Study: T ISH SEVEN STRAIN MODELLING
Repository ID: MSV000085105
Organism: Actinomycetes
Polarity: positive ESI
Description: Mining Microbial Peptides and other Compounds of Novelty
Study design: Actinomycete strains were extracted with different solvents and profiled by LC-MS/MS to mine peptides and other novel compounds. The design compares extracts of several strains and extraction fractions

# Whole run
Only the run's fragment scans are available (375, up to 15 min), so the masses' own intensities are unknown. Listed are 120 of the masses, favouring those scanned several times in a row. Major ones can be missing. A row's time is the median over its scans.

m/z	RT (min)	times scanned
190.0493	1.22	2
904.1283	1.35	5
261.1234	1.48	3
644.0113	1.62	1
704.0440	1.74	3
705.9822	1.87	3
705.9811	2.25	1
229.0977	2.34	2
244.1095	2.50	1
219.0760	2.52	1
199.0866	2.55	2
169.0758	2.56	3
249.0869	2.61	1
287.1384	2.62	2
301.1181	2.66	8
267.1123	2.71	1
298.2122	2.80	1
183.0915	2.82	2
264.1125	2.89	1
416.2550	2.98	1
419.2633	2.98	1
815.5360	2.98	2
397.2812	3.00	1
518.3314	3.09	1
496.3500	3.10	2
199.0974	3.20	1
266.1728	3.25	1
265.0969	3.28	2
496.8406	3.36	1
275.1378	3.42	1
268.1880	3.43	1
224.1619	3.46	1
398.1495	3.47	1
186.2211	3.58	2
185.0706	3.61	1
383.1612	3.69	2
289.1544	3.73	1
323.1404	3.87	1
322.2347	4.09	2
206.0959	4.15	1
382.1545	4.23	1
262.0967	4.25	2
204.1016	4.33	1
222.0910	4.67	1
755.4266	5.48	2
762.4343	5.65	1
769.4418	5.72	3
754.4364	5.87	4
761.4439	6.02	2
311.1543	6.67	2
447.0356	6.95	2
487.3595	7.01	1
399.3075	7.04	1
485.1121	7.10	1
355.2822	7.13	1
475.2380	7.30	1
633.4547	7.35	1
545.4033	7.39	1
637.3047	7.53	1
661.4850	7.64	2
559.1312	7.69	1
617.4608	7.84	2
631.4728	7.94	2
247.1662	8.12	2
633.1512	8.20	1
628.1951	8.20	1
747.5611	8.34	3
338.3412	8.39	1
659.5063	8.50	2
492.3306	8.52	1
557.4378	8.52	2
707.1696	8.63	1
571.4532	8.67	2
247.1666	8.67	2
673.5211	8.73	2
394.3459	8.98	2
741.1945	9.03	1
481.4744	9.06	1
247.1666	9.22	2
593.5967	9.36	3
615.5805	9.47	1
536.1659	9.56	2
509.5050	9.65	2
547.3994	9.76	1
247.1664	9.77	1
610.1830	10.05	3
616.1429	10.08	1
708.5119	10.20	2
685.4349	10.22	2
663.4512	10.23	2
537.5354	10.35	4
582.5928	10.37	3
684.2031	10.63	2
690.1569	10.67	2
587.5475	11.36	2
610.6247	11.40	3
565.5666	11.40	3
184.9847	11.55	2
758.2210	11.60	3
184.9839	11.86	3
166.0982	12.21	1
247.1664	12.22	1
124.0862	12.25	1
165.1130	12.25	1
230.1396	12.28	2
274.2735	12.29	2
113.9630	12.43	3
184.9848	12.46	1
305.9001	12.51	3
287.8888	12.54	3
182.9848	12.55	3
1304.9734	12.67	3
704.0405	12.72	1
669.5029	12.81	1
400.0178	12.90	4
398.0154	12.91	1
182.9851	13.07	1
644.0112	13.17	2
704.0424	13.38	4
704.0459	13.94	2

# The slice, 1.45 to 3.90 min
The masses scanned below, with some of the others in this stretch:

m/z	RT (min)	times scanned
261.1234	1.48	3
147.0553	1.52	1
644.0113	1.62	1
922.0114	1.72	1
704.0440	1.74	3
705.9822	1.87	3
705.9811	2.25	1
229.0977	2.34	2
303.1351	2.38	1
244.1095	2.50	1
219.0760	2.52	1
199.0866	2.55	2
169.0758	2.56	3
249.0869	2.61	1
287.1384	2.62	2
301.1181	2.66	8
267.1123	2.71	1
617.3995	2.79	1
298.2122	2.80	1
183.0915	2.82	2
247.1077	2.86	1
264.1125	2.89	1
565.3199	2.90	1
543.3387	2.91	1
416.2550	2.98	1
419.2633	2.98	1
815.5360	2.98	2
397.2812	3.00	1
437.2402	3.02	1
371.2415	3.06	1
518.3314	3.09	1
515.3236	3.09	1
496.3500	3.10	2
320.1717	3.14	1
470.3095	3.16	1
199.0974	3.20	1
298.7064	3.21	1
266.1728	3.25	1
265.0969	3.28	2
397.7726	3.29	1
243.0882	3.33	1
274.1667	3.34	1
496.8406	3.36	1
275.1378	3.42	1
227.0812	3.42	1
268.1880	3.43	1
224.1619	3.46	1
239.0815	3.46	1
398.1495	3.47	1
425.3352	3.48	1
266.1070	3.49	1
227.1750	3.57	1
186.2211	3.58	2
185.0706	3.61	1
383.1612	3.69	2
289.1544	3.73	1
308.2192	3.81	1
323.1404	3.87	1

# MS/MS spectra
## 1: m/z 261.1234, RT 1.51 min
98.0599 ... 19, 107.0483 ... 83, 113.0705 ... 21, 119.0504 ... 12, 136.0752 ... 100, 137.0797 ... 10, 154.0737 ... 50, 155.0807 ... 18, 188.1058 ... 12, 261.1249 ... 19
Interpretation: C14H16N2O3, [M+H]+: cyclo(tyrosyl-prolyl) or an isomer (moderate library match). N1=C(O)C2CCCN2C(=O)C1Cc1ccc(O)cc1. (Organic acids and derivatives / Carboxylic acids and derivatives).
Peaks:
  m/z 261.1249 precursor
  m/z 188.1058 C12H14NO+ (loss of C2H3NO2)
  m/z 155.0807 C7H11N2O2+ (loss of C7H6O)
  m/z 136.0752 C8H10NO+ (loss of C6H7NO2)
  m/z 113.0705 C5H9N2O+ (loss of C9H8O2)
  m/z 107.0483 C7H7O+ (loss of C7H10N2O2)
  m/z 98.0599 C5H8NO+ (loss of C9H9NO2)

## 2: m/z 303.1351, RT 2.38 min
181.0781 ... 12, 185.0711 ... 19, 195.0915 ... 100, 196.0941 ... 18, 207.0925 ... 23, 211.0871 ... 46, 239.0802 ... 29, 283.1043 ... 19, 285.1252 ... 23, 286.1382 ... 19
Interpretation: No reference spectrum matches. Ranked ion formulas (unconfirmed): C16H19N2O4+ 0.27. Mass differences fit H2O to 285.1252.

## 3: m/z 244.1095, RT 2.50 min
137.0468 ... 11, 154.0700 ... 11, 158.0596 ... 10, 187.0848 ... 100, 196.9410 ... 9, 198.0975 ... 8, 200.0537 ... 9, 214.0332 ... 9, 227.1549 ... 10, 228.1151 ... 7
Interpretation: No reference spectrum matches. Ranked ion formulas (unconfirmed): C13H14N3O2+ 0.16.

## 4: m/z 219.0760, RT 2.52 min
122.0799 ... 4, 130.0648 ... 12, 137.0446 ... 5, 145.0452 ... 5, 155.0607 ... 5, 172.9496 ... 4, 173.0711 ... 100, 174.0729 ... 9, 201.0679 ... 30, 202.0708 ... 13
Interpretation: Ion formula probably C11H11N2O3+. The call may need more than this one scan.
Peaks:
  m/z 173.0711 C10H9N2O+ (loss of CH2O2)
  m/z 155.0607 C10H7N2+ (loss of CH2O2 + H2O)
  m/z 130.0648 C9H8N+ (loss of C2H3NO3)

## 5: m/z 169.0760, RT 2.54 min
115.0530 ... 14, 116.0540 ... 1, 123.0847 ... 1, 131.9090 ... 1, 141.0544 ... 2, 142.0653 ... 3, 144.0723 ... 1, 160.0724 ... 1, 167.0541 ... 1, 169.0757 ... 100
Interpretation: [M+H]+ of C11H8N2; best candidate, uncertain: Norharman, c1ccc2c(c1)[nH]c1cnccc12. Likely class: Indoles and derivatives. This scan alone may not settle the call.
Peaks:
  m/z 169.0757 precursor
  m/z 142.0653 C10H8N+ (loss of HCN)
  m/z 115.0530 C9H7+ (loss of C2H2N2)
Ranked candidates for C11H8N2 [M+H]+:
  Norharman, c1ccc2c(c1)[nH]c1cnccc12: 0.58
  Carboline, c1ccc2c(c1)[nH]c1ncccc12: 0.04
  not listed: 0.38

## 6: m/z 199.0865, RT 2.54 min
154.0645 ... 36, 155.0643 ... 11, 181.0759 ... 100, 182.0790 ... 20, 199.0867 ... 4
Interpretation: Ion C12H11N2O+, likely [M+H]+ of C12H10N2O; structure open.
Peaks:
  m/z 199.0867 precursor
  m/z 181.0759 C12H9N2+ (loss of H2O)
  m/z 154.0645 C11H8N+ (loss of CH3NO)
Ranked candidates for C12H10N2O [M+H]+:
  OCc1nccc2c1[nH]c1ccccc12: 0.19
  9H-pyrido[3,4-b]indol-3-ylmethanol, OCc1cc2c(cn1)[nH]c1ccccc12: 0.12
  not listed: 0.69

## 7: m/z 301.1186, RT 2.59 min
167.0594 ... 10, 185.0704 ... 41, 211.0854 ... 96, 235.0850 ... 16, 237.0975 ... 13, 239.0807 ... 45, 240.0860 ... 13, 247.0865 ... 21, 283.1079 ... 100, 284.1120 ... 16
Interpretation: [M+H]+ of C16H16N2O4; best candidate, uncertain: 3,4,5-trihydroxy-1-(9H-pyrido[3,4-b]indol-1-yl)pentan-1-one, O=C(CC(O)C(O)CO)c1nccc2c1[nH]c1ccccc12. Likely class: Harmala alkaloids.
Peaks:
  m/z 283.1079 C16H15N2O3+ (loss of H2O)
  m/z 247.0865 C16H11N2O+ (loss of 3 H2O)
  m/z 239.0807 C14H11N2O2+ (loss of C2H6O2)
  m/z 235.0850 C15H11N2O+
  m/z 211.0854 C13H11N2O+ (loss of C3H6O3)
  m/z 185.0704 C11H9N2O+ (loss of C5H8O3)
  m/z 167.0594 C11H7N2+ (loss of C5H10O4)
Ranked candidates for C16H16N2O4 [M+H]+:
  3,4,5-trihydroxy-1-(9H-pyrido[3,4-b]indol-1-yl)pentan-1-one, O=C(CC(O)C(O)CO)c1nccc2c1[nH]c1ccccc12: 0.60
  3,4,5-trihydroxy-2-(9H-pyrido[3,4-b]indol-1-yl)pentanal, O=CC(c1nccc2c1[nH]c1ccccc12)C(O)C(O)CO: 0.03
  not listed: 0.37

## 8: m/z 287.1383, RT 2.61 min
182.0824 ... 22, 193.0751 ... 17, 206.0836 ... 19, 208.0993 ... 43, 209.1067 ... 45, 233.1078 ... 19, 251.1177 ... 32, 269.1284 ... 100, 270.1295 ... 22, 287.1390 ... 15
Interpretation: Ion C16H19N2O3+, likely [M+H]+ of C16H18N2O3; structure open. Likely class: Harmala alkaloids.
Peaks:
  m/z 287.1390 precursor
  m/z 269.1284 C16H17N2O2+ (loss of H2O)
  m/z 251.1177 C16H15N2O+ (loss of 2 H2O)
  m/z 233.1078 C16H13N2+ (loss of 3 H2O)
  m/z 209.1067 C14H13N2+ (loss of C2H6O3)
  m/z 193.0751 C13H9N2+
Ranked candidates for C16H18N2O3 [M+H]+:
  5-(9H-pyrido[3,4-b]indol-1-yl)pentane-1,2,5-triol, OCC(O)CCC(O)c1nccc2c1[nH]c1ccccc12 (in silico): 0.07
  CC(C(O)CO)C(O)c1nccc2c1[nH]c1ccccc12 (in silico): 0.05
  OCC(O)C(O)CCc1nccc2c1[nH]c1ccccc12 (in silico): 0.03
  not listed: 0.85

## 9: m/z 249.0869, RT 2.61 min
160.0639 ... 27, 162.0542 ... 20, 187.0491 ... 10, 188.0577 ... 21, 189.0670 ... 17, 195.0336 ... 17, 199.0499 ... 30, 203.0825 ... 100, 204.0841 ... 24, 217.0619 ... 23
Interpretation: Ion C12H13N2O4+, likely [M+H]+ of C12H12N2O4; structure open.
Peaks:
  m/z 217.0619 C11H9N2O3+ (loss of CH4O)
  m/z 203.0825 C11H11N2O2+ (loss of CH2O2)
  m/z 199.0499 C11H7N2O2+
  m/z 189.0670 C10H9N2O2+ (loss of C2H4O2)
  m/z 187.0491 C10H7N2O2+ (loss of C2H6O2)
  m/z 162.0542 C9H8NO2+ (loss of C3H5NO2)

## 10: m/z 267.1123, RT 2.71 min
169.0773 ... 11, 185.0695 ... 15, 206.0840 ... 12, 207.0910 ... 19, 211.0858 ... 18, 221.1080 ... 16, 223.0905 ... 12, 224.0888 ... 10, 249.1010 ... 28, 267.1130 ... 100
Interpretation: Ion C16H15N2O2+, likely [M+H]+ of C16H14N2O2; structure open.

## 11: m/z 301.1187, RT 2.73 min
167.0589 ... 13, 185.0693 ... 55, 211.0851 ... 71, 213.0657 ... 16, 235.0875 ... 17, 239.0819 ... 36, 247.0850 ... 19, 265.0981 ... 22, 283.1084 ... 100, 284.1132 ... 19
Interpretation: [M+H]+ of C16H16N2O4; best candidate, uncertain: 3,4,5-trihydroxy-1-(9H-pyrido[3,4-b]indol-1-yl)pentan-1-one, O=C(CC(O)C(O)CO)c1nccc2c1[nH]c1ccccc12. Likely class: Harmala alkaloids.
Peaks:
  m/z 283.1084 C16H15N2O3+ (loss of H2O)
  m/z 265.0981 C16H13N2O2+ (loss of 2 H2O)
  m/z 247.0850 C16H11N2O+ (loss of 3 H2O)
  m/z 239.0819 C14H11N2O2+ (loss of C2H6O2)
  m/z 235.0875 C15H11N2O+
  m/z 213.0657 C12H9N2O2+ (loss of C4H8O2)
  m/z 211.0851 C13H11N2O+ (loss of C3H6O3)
  m/z 185.0693 C11H9N2O+ (loss of C5H8O3)
  m/z 167.0589 C11H7N2+ (loss of C5H10O4)
Ranked candidates for C16H16N2O4 [M+H]+:
  3,4,5-trihydroxy-1-(9H-pyrido[3,4-b]indol-1-yl)pentan-1-one, O=C(CC(O)C(O)CO)c1nccc2c1[nH]c1ccccc12: 0.53
  not listed: 0.47

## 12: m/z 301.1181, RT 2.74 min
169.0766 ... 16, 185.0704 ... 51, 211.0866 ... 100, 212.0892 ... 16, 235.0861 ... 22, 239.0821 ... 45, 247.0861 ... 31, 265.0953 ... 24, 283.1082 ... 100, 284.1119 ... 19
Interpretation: [M+H]+ of C16H16N2O4; best candidate, uncertain: 3,4,5-trihydroxy-1-(9H-pyrido[3,4-b]indol-1-yl)pentan-1-one, O=C(CC(O)C(O)CO)c1nccc2c1[nH]c1ccccc12. Likely class: Harmala alkaloids.
Peaks:
  m/z 283.1082 C16H15N2O3+ (loss of H2O)
  m/z 265.0953 C16H13N2O2+ (loss of 2 H2O)
  m/z 247.0861 C16H11N2O+ (loss of 3 H2O)
  m/z 239.0821 C14H11N2O2+ (loss of C2H6O2)
  m/z 235.0861 C15H11N2O+
  m/z 211.0866 C13H11N2O+ (loss of C3H6O3)
  m/z 185.0704 C11H9N2O+ (loss of C5H8O3)
  m/z 169.0766 C11H9N2+ (loss of C5H8O4)
Ranked candidates for C16H16N2O4 [M+H]+:
  3,4,5-trihydroxy-1-(9H-pyrido[3,4-b]indol-1-yl)pentan-1-one, O=C(CC(O)C(O)CO)c1nccc2c1[nH]c1ccccc12: 0.53
  not listed: 0.47

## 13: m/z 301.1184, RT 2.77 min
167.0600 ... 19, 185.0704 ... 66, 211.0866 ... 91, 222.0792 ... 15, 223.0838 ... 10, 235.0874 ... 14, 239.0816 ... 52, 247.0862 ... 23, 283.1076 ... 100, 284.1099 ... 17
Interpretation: [M+H]+ of C16H16N2O4; best candidate, uncertain: 3,4,5-trihydroxy-1-(9H-pyrido[3,4-b]indol-1-yl)pentan-1-one, O=C(CC(O)C(O)CO)c1nccc2c1[nH]c1ccccc12. Likely class: Harmala alkaloids.
Peaks:
  m/z 283.1076 C16H15N2O3+ (loss of H2O)
  m/z 247.0862 C16H11N2O+ (loss of 3 H2O)
  m/z 239.0816 C14H11N2O2+ (loss of C2H6O2)
  m/z 235.0874 C15H11N2O+
  m/z 211.0866 C13H11N2O+ (loss of C3H6O3)
  m/z 185.0704 C11H9N2O+ (loss of C5H8O3)
  m/z 167.0600 C11H7N2+ (loss of C5H10O4)
Ranked candidates for C16H16N2O4 [M+H]+:
  3,4,5-trihydroxy-1-(9H-pyrido[3,4-b]indol-1-yl)pentan-1-one, O=C(CC(O)C(O)CO)c1nccc2c1[nH]c1ccccc12: 0.61
  3,4,5-trihydroxy-2-(9H-pyrido[3,4-b]indol-1-yl)pentanal, O=CC(c1nccc2c1[nH]c1ccccc12)C(O)C(O)CO: 0.03
  not listed: 0.36

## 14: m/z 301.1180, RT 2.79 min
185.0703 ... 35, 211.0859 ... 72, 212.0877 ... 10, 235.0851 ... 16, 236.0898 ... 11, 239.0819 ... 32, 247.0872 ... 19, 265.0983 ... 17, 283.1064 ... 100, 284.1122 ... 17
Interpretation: [M+H]+ of C16H16N2O4; best candidate, uncertain: 3,4,5-trihydroxy-1-(9H-pyrido[3,4-b]indol-1-yl)pentan-1-one, O=C(CC(O)C(O)CO)c1nccc2c1[nH]c1ccccc12. Likely class: Harmala alkaloids.
Peaks:
  m/z 283.1064 C16H15N2O3+ (loss of H2O)
  m/z 265.0983 C16H13N2O2+ (loss of 2 H2O)
  m/z 247.0872 C16H11N2O+ (loss of 3 H2O)
  m/z 239.0819 C14H11N2O2+ (loss of C2H6O2)
  m/z 236.0898 C12H14NO4+ (loss of C4H3N)
  m/z 235.0851 C15H11N2O+
  m/z 211.0859 C13H11N2O+ (loss of C3H6O3)
  m/z 185.0703 C11H9N2O+ (loss of C5H8O3)
Ranked candidates for C16H16N2O4 [M+H]+:
  3,4,5-trihydroxy-1-(9H-pyrido[3,4-b]indol-1-yl)pentan-1-one, O=C(CC(O)C(O)CO)c1nccc2c1[nH]c1ccccc12: 0.61
  3,4,5-trihydroxy-2-(9H-pyrido[3,4-b]indol-1-yl)pentanal, O=CC(c1nccc2c1[nH]c1ccccc12)C(O)C(O)CO: 0.03
  not listed: 0.36

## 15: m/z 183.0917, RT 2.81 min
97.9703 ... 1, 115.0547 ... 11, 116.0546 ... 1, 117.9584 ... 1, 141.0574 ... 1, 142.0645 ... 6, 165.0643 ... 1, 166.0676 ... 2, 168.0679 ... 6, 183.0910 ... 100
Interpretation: Ion formula C12H11N2+; adduct and structure open. Likely class: Harmala alkaloids. This scan alone may not settle the call.
Peaks:
  m/z 183.0910 precursor
  m/z 142.0645 C10H8N+ (loss of C2H3N)
  m/z 115.0547 C9H7+ (loss of C3H4N2)

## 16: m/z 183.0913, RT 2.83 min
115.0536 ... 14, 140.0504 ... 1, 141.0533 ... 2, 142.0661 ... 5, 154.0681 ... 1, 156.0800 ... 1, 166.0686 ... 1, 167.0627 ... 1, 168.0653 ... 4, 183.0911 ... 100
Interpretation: Ion formula probably C12H11N2+. The call may need more than this one scan.
Peaks:
  m/z 183.0911 precursor
  m/z 156.0800 C11H10N+ (loss of HCN)
  m/z 142.0661 C10H8N+ (loss of C2H3N)
  m/z 140.0504 C10H6N+ (loss of C2H5N)
  m/z 115.0536 C9H7+ (loss of C3H4N2)

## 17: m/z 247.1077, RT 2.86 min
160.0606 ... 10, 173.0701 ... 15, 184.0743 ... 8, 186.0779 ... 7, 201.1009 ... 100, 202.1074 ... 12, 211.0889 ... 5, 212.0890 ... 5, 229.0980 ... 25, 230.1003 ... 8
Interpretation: Ion C13H15N2O3+, likely [M+H]+ of C13H14N2O3; structure open.
Peaks:
  m/z 229.0980 C13H13N2O2+ (loss of H2O)
  m/z 201.1009 C12H13N2O+ (loss of CH2O2)
  m/z 173.0701 C10H9N2O+ (loss of C3H6O2)

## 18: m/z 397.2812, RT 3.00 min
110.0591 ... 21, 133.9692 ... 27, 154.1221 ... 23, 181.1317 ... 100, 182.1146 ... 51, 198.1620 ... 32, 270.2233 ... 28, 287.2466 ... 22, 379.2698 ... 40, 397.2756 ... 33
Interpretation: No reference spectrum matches. Ranked ion formulas (unconfirmed): C20H37N4O4+ 0.17. Mass differences fit H2O to 379.2698.

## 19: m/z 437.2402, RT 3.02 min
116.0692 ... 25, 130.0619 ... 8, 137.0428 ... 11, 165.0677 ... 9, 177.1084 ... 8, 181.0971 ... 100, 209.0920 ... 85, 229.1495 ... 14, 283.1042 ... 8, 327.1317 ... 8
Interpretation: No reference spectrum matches. No formula scored well. Small ions: 116.0692 C5H10NO2+.

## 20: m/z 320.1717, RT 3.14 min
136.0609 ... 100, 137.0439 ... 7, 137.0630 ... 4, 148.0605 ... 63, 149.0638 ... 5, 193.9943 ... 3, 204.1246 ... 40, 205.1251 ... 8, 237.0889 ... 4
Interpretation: Ion C15H22N5O3+, likely [M+H]+ of C15H21N5O3; structure open.
Peaks:
  m/z 204.1246 C10H14N5+ (loss of C5H8O3)
  m/z 148.0605 C6H6N5+ (loss of C9H16O3)
  m/z 136.0609 C5H6N5+ (loss of C10H16O3)

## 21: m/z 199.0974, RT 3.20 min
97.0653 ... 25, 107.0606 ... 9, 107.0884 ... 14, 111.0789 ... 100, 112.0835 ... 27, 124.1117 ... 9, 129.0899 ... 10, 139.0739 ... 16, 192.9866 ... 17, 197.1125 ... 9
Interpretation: Ion C10H15O4+, likely [M+H]+ of C10H14O4; structure open. This scan alone may not settle the call.
Peaks:
  m/z 139.0739 C8H11O2+ (loss of C2H4O2)
  m/z 129.0899 C7H13O2+ (loss of C3H2O2)
  m/z 111.0789 C7H11O+ (loss of C3H4O3)
  m/z 97.0653 C6H9O+ (loss of C4H6O3)

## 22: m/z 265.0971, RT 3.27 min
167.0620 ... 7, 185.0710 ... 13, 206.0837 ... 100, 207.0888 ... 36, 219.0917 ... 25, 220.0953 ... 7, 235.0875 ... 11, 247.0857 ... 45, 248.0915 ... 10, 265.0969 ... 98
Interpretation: Likely Perlolyrine, OCc1ccc(-c2nccc3c2[nH]c2ccccc23)o1 (C16H12N2O2, [M+H]+).
Peaks:
  m/z 265.0969 precursor
  m/z 247.0857 C16H11N2O+ (loss of H2O)
  m/z 235.0875 C15H11N2O+ (loss of CH2O)
  m/z 219.0917 C15H11N2+ (loss of CH2O2)
  m/z 185.0710 C11H9N2O+ (loss of C5H4O)
Ranked candidates for C16H12N2O2 [M+H]+:
  Perlolyrine, OCc1ccc(-c2nccc3c2[nH]c2ccccc23)o1: 0.74
  not listed: 0.26

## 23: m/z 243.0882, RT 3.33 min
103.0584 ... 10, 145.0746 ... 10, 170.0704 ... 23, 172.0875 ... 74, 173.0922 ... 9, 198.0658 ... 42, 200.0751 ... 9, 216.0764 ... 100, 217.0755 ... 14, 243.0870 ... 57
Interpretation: Likely lumichrome, Cc1cc2nc3[nH]c(=O)[nH]c(=O)c3nc2cc1C (C12H10N4O2, [M+H]+). Likely class: Pteridines and derivatives.
Peaks:
  m/z 243.0870 precursor
  m/z 216.0764 C11H10N3O2+ (loss of HCN)
  m/z 198.0658 C11H8N3O+ (loss of CH3NO)
  m/z 172.0875 C10H10N3+ (loss of C2HNO2)
  m/z 170.0704 C10H8N3+ (loss of C2H3NO2)
  m/z 145.0746 C9H9N2+ (loss of C3H2N2O2)
Ranked candidates for C12H10N4O2 [M+H]+:
  lumichrome, Cc1cc2nc3[nH]c(=O)[nH]c(=O)c3nc2cc1C: 0.88
  not listed: 0.12

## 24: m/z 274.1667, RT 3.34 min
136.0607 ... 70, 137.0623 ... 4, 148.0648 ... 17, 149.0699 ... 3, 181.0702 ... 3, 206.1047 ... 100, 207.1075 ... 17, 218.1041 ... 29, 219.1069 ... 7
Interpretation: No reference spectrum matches. No formula scored well. Mass differences fit C4H8 to 218.1041, C5H8 to 206.1047.

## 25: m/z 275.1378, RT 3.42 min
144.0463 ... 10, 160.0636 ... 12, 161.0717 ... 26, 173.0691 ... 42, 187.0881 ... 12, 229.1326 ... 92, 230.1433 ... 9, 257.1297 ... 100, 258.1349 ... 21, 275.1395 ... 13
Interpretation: Ion C15H19N2O3+, likely [M+H]+ of C15H18N2O3; structure open.
Peaks:
  m/z 275.1395 precursor
  m/z 257.1297 C15H17N2O2+ (loss of H2O)
  m/z 229.1326 C14H17N2O+ (loss of CH2O2)
  m/z 173.0691 C10H9N2O+ (loss of C5H10O2)
  m/z 161.0717 C9H9N2O+ (loss of C6H10O2)
Ranked candidates for C15H18N2O3 [M+H]+:
  Imazamethabenz, Cc1ccc(C(=O)O)c(C2=NC(=O)C(C)(C(C)C)N2)c1: 0.19
  not listed: 0.81

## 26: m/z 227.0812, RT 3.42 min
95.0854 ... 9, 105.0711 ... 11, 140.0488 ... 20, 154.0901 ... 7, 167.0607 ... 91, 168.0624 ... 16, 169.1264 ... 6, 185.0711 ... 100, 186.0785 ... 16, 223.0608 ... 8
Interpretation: Ion C13H11N2O2+, likely [M+H]+ of C13H10N2O2; structure open. This scan alone may not settle the call.
Peaks:
  m/z 185.0711 C11H9N2O+ (loss of C2H2O)
  m/z 167.0607 C11H7N2+ (loss of C2H4O2)
  m/z 140.0488 C10H6N+ (loss of C3H5NO2)
Ranked candidates for C13H10N2O2 [M+H]+:
  methyl 9H-pyrido[3,4-b]indole-3-carboxylate, COC(=O)c1cc2c(cn1)[nH]c1ccccc12: 0.40
  COC(=O)c1nccc2c1[nH]c1ccccc12: 0.11
  not listed: 0.49

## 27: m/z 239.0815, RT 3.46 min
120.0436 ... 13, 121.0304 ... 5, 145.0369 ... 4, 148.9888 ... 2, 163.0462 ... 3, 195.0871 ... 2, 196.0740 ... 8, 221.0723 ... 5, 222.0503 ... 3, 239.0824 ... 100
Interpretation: Ion formula C14H11N2O2+; adduct and structure open.

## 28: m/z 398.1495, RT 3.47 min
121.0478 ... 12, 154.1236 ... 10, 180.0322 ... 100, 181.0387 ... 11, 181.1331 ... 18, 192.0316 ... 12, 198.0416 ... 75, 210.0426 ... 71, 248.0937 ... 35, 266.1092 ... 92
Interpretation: Ion C16H24N5O5S+, likely [M+H]+ of C16H23N5O5S; structure open. Likely class: Purine nucleosides.
Peaks:
  m/z 181.1331 C10H17N2O+
  m/z 154.1236 C9H16NO+
Ranked candidates for C16H23N5O5S [M+H]+:
  2-Methylthioribosyl-trans-zeatin, CSc1nc(NCC=C(C)CO)c2ncn(C3OC(CO)C(O)C3O)c2n1: 0.08
  CC(C)=CCNc1nc(S(C)=O)nc2c1ncn2C1OC(CO)C(O)C1O (in silico): 0.04
  not listed: 0.88

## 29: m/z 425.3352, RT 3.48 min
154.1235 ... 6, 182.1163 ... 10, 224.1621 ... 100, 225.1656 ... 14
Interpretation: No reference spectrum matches. Ranked ion formulas (unconfirmed): C24H45N2O4+ 0.20. Small ions: 154.1235 C9H16NO+.

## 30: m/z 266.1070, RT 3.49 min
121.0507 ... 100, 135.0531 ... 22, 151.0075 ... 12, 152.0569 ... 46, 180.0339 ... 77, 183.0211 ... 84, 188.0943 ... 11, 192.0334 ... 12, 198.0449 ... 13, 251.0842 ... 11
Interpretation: Ion C11H16N5OS+, likely [M+H]+ of C11H15N5OS; structure open. Likely class: Imidazopyrimidines.
Peaks:
  m/z 198.0449 C6H8N5OS+ (loss of C5H8)
  m/z 192.0334 C7H6N5S+ (loss of C4H10O)
  m/z 180.0339 C6H6N5S+ (loss of C5H10O)
  m/z 152.0569 C5H6N5O+ (loss of C6H10S)
  m/z 151.0075 C5H3N4S+ (loss of C6H13NO)
  m/z 121.0507 C5H5N4+ (loss of C6H11NOS)
Ranked candidates for C11H15N5OS [M+H]+:
  CC(C)=CCNc1nc(S(C)=O)nc2nc[nH]c12 (in silico): 0.20
  not listed: 0.80

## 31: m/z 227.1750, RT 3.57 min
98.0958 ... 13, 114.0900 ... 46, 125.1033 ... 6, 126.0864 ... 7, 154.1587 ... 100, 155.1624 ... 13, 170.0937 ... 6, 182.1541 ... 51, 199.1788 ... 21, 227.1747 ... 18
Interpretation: Ion C12H23N2O2+, likely [M+H]+ of C12H22N2O2; structure open. Likely class: Carboxylic acids and derivatives.
Peaks:
  m/z 227.1747 precursor
  m/z 199.1788 C11H23N2O+ (loss of CO)
  m/z 182.1541 C11H20NO+ (loss of CH3NO)
  m/z 154.1587 C10H20N+ (loss of C2H3NO2)
  m/z 114.0900 C6H12NO+ (loss of C6H11NO)
  m/z 98.0958 C6H12N+ (loss of C6H11NO2)
Ranked candidates for C12H22N2O2 [M+H]+:
  Cyclo(L-leucyl-leucyl), CC(C)CC1NC(=O)C(CC(C)C)NC1=O: 0.49
  Cyclo-(Leu-Ile), CCC(C)C1N=C(O)C(CC(C)C)N=C1O: 0.06
  cyclo(L-isoleucyl-isoleucyl), CCC(C)C1NC(=O)C(C(C)CC)NC1=O: 0.05
  not listed: 0.40

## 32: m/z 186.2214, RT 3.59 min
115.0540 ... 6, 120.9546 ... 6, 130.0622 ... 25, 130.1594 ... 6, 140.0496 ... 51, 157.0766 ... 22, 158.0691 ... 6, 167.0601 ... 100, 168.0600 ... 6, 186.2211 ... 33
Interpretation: Ion formula C12H28N+; adduct and structure open. Some main peaks are unassigned, so the spectrum may be mixed.

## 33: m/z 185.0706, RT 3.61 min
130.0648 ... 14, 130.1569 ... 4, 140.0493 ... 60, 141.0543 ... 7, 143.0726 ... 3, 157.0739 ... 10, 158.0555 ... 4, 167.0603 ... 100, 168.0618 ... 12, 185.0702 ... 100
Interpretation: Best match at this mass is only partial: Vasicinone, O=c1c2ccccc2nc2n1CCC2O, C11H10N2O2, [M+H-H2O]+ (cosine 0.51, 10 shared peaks). Ranked ion formulas (unconfirmed): C11H9N2O+ 0.95. If right, neutral C11H8N2O, [M+H]+. If C11H9N2O+: fragments: 167.0603 C11H7N2+, 140.0493 C10H6N+, 130.0648 C9H8N+. Mass differences fit H2O to 167.0603, CH3NO to 140.0493.

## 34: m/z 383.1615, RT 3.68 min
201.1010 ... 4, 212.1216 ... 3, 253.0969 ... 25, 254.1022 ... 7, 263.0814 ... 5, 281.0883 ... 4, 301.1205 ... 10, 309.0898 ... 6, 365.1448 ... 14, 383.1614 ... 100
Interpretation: Ion C16H28N2NaO5S+, likely [M+Na]+ of C16H28N2O5S; structure open. Likely class: Fatty Acyls. This scan alone may not settle the call.
Peaks:
  m/z 383.1614 precursor
  m/z 309.0898 C12H18N2NaO4S+ (loss of C4H10O)
  m/z 263.0814 C11H16N2NaO2S+ (loss of C5H12O3)
  m/z 253.0969 C10H18N2NaO2S+ (loss of C6H10O3)
Ranked candidates for C16H28N2O5S [M+Na]+:
  CC(C)=CC(=O)SCCNC(=O)CCNC(=O)C(O)C(C)(C)CO: 0.17
  not listed: 0.83

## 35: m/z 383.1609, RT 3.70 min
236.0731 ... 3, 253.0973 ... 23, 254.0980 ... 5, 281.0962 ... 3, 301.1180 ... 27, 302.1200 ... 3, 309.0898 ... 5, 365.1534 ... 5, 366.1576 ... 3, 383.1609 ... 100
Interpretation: Ion C16H28N2NaO5S+, likely [M+Na]+ of C16H28N2O5S; structure open. Likely class: Fatty Acyls.
Peaks:
  m/z 383.1609 precursor
  m/z 309.0898 C12H18N2NaO4S+ (loss of C4H10O)
  m/z 301.1180 C11H22N2NaO4S+ (loss of C5H6O)
  m/z 281.0962 C13H17N2O3S+
  m/z 253.0973 C10H18N2NaO2S+ (loss of C6H10O3)
Ranked candidates for C16H28N2O5S [M+Na]+:
  CC(C)=CC(=O)SCCNC(=O)CCNC(=O)C(O)C(C)(C)CO: 0.21
  not listed: 0.79

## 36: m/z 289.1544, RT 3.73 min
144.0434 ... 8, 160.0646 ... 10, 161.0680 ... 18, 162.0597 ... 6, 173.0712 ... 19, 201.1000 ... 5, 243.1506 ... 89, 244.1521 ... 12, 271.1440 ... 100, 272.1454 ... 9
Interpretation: Ion C16H21N2O3+, likely [M+H]+ of C16H20N2O3; structure open. Likely class: Diazanaphthalenes.
Peaks:
  m/z 271.1440 C16H19N2O2+ (loss of H2O)
  m/z 243.1506 C15H19N2O+ (loss of CH2O2)
  m/z 173.0712 C10H9N2O+ (loss of C6H12O2)
  m/z 144.0434 C9H6NO+ (loss of C7H15NO2)
Ranked candidates for C16H20N2O3 [M+H]+:
  O=C(O)CCCCCCCc1nc(=O)c2ccccc2[nH]1 (in silico): 0.14
  not listed: 0.86

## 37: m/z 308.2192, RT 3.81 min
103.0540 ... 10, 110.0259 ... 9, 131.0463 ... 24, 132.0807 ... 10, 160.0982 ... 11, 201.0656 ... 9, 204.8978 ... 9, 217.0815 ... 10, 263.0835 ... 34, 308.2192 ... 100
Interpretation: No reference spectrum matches. No formula scored well. Small ions: 103.0540 C8H7+.

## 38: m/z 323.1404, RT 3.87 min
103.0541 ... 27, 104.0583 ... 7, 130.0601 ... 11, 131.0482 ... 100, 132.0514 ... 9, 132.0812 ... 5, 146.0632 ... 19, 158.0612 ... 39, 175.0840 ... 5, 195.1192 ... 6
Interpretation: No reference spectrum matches. No formula scored well. Small ions: 132.0812 C9H10N+, 103.0541 C8H7+.

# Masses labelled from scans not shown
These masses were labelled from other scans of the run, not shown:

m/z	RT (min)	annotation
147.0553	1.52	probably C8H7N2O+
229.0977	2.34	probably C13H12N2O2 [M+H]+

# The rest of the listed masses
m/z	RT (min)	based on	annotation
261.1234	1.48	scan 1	tentatively cyclo(tyrosyl-prolyl) or an isomer, C14H16N2O3 [M+H]+
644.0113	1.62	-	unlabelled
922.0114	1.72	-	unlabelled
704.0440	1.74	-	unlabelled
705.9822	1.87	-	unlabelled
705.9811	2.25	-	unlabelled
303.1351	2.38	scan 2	unlabelled
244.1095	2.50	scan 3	unlabelled
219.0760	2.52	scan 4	tentatively C11H11N2O3+
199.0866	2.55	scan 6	probably C12H10N2O [M+H]+
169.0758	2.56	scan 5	tentatively Norharman, C11H8N2 [M+H]+
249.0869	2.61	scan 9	probably C12H12N2O4 [M+H]+
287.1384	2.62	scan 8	probably C16H18N2O3 [M+H]+
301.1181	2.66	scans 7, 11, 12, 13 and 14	tentatively 3,4,5-trihydroxy-1-(9H-pyrido[3,4-b]indol-1-yl)pentan-1-one, C16H16N2O4 [M+H]+
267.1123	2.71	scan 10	probably C16H14N2O2 [M+H]+
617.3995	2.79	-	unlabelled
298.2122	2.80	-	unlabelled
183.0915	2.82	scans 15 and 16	probably C12H11N2+
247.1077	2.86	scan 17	probably C13H14N2O3 [M+H]+
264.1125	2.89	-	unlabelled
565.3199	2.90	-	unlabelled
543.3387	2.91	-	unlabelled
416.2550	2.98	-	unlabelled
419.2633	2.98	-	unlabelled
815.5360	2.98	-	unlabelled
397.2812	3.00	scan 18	unlabelled
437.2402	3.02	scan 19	unlabelled
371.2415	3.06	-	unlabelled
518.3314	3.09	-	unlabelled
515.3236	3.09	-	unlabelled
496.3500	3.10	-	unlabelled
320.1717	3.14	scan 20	probably C15H21N5O3 [M+H]+
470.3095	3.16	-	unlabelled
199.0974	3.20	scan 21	probably C10H14O4 [M+H]+
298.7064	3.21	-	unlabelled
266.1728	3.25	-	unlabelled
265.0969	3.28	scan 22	likely Perlolyrine, C16H12N2O2 [M+H]+
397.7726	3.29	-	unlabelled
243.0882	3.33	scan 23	likely lumichrome, C12H10N4O2 [M+H]+
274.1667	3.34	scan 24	unlabelled
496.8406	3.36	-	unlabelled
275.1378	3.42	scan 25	probably C15H18N2O3 [M+H]+
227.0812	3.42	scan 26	probably C13H10N2O2 [M+H]+
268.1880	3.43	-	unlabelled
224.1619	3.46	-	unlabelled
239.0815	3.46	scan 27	probably C14H11N2O2+
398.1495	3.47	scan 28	probably C16H23N5O5S [M+H]+
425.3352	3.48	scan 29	unlabelled
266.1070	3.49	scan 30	probably C11H15N5OS [M+H]+
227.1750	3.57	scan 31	probably C12H22N2O2 [M+H]+
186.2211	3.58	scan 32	probably C12H28N+ (the spectrum may be mixed)
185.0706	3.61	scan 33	unlabelled
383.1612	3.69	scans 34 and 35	probably C16H28N2O5S [M+Na]+
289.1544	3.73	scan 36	probably C16H20N2O3 [M+H]+
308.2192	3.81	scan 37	unlabelled
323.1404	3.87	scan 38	unlabelled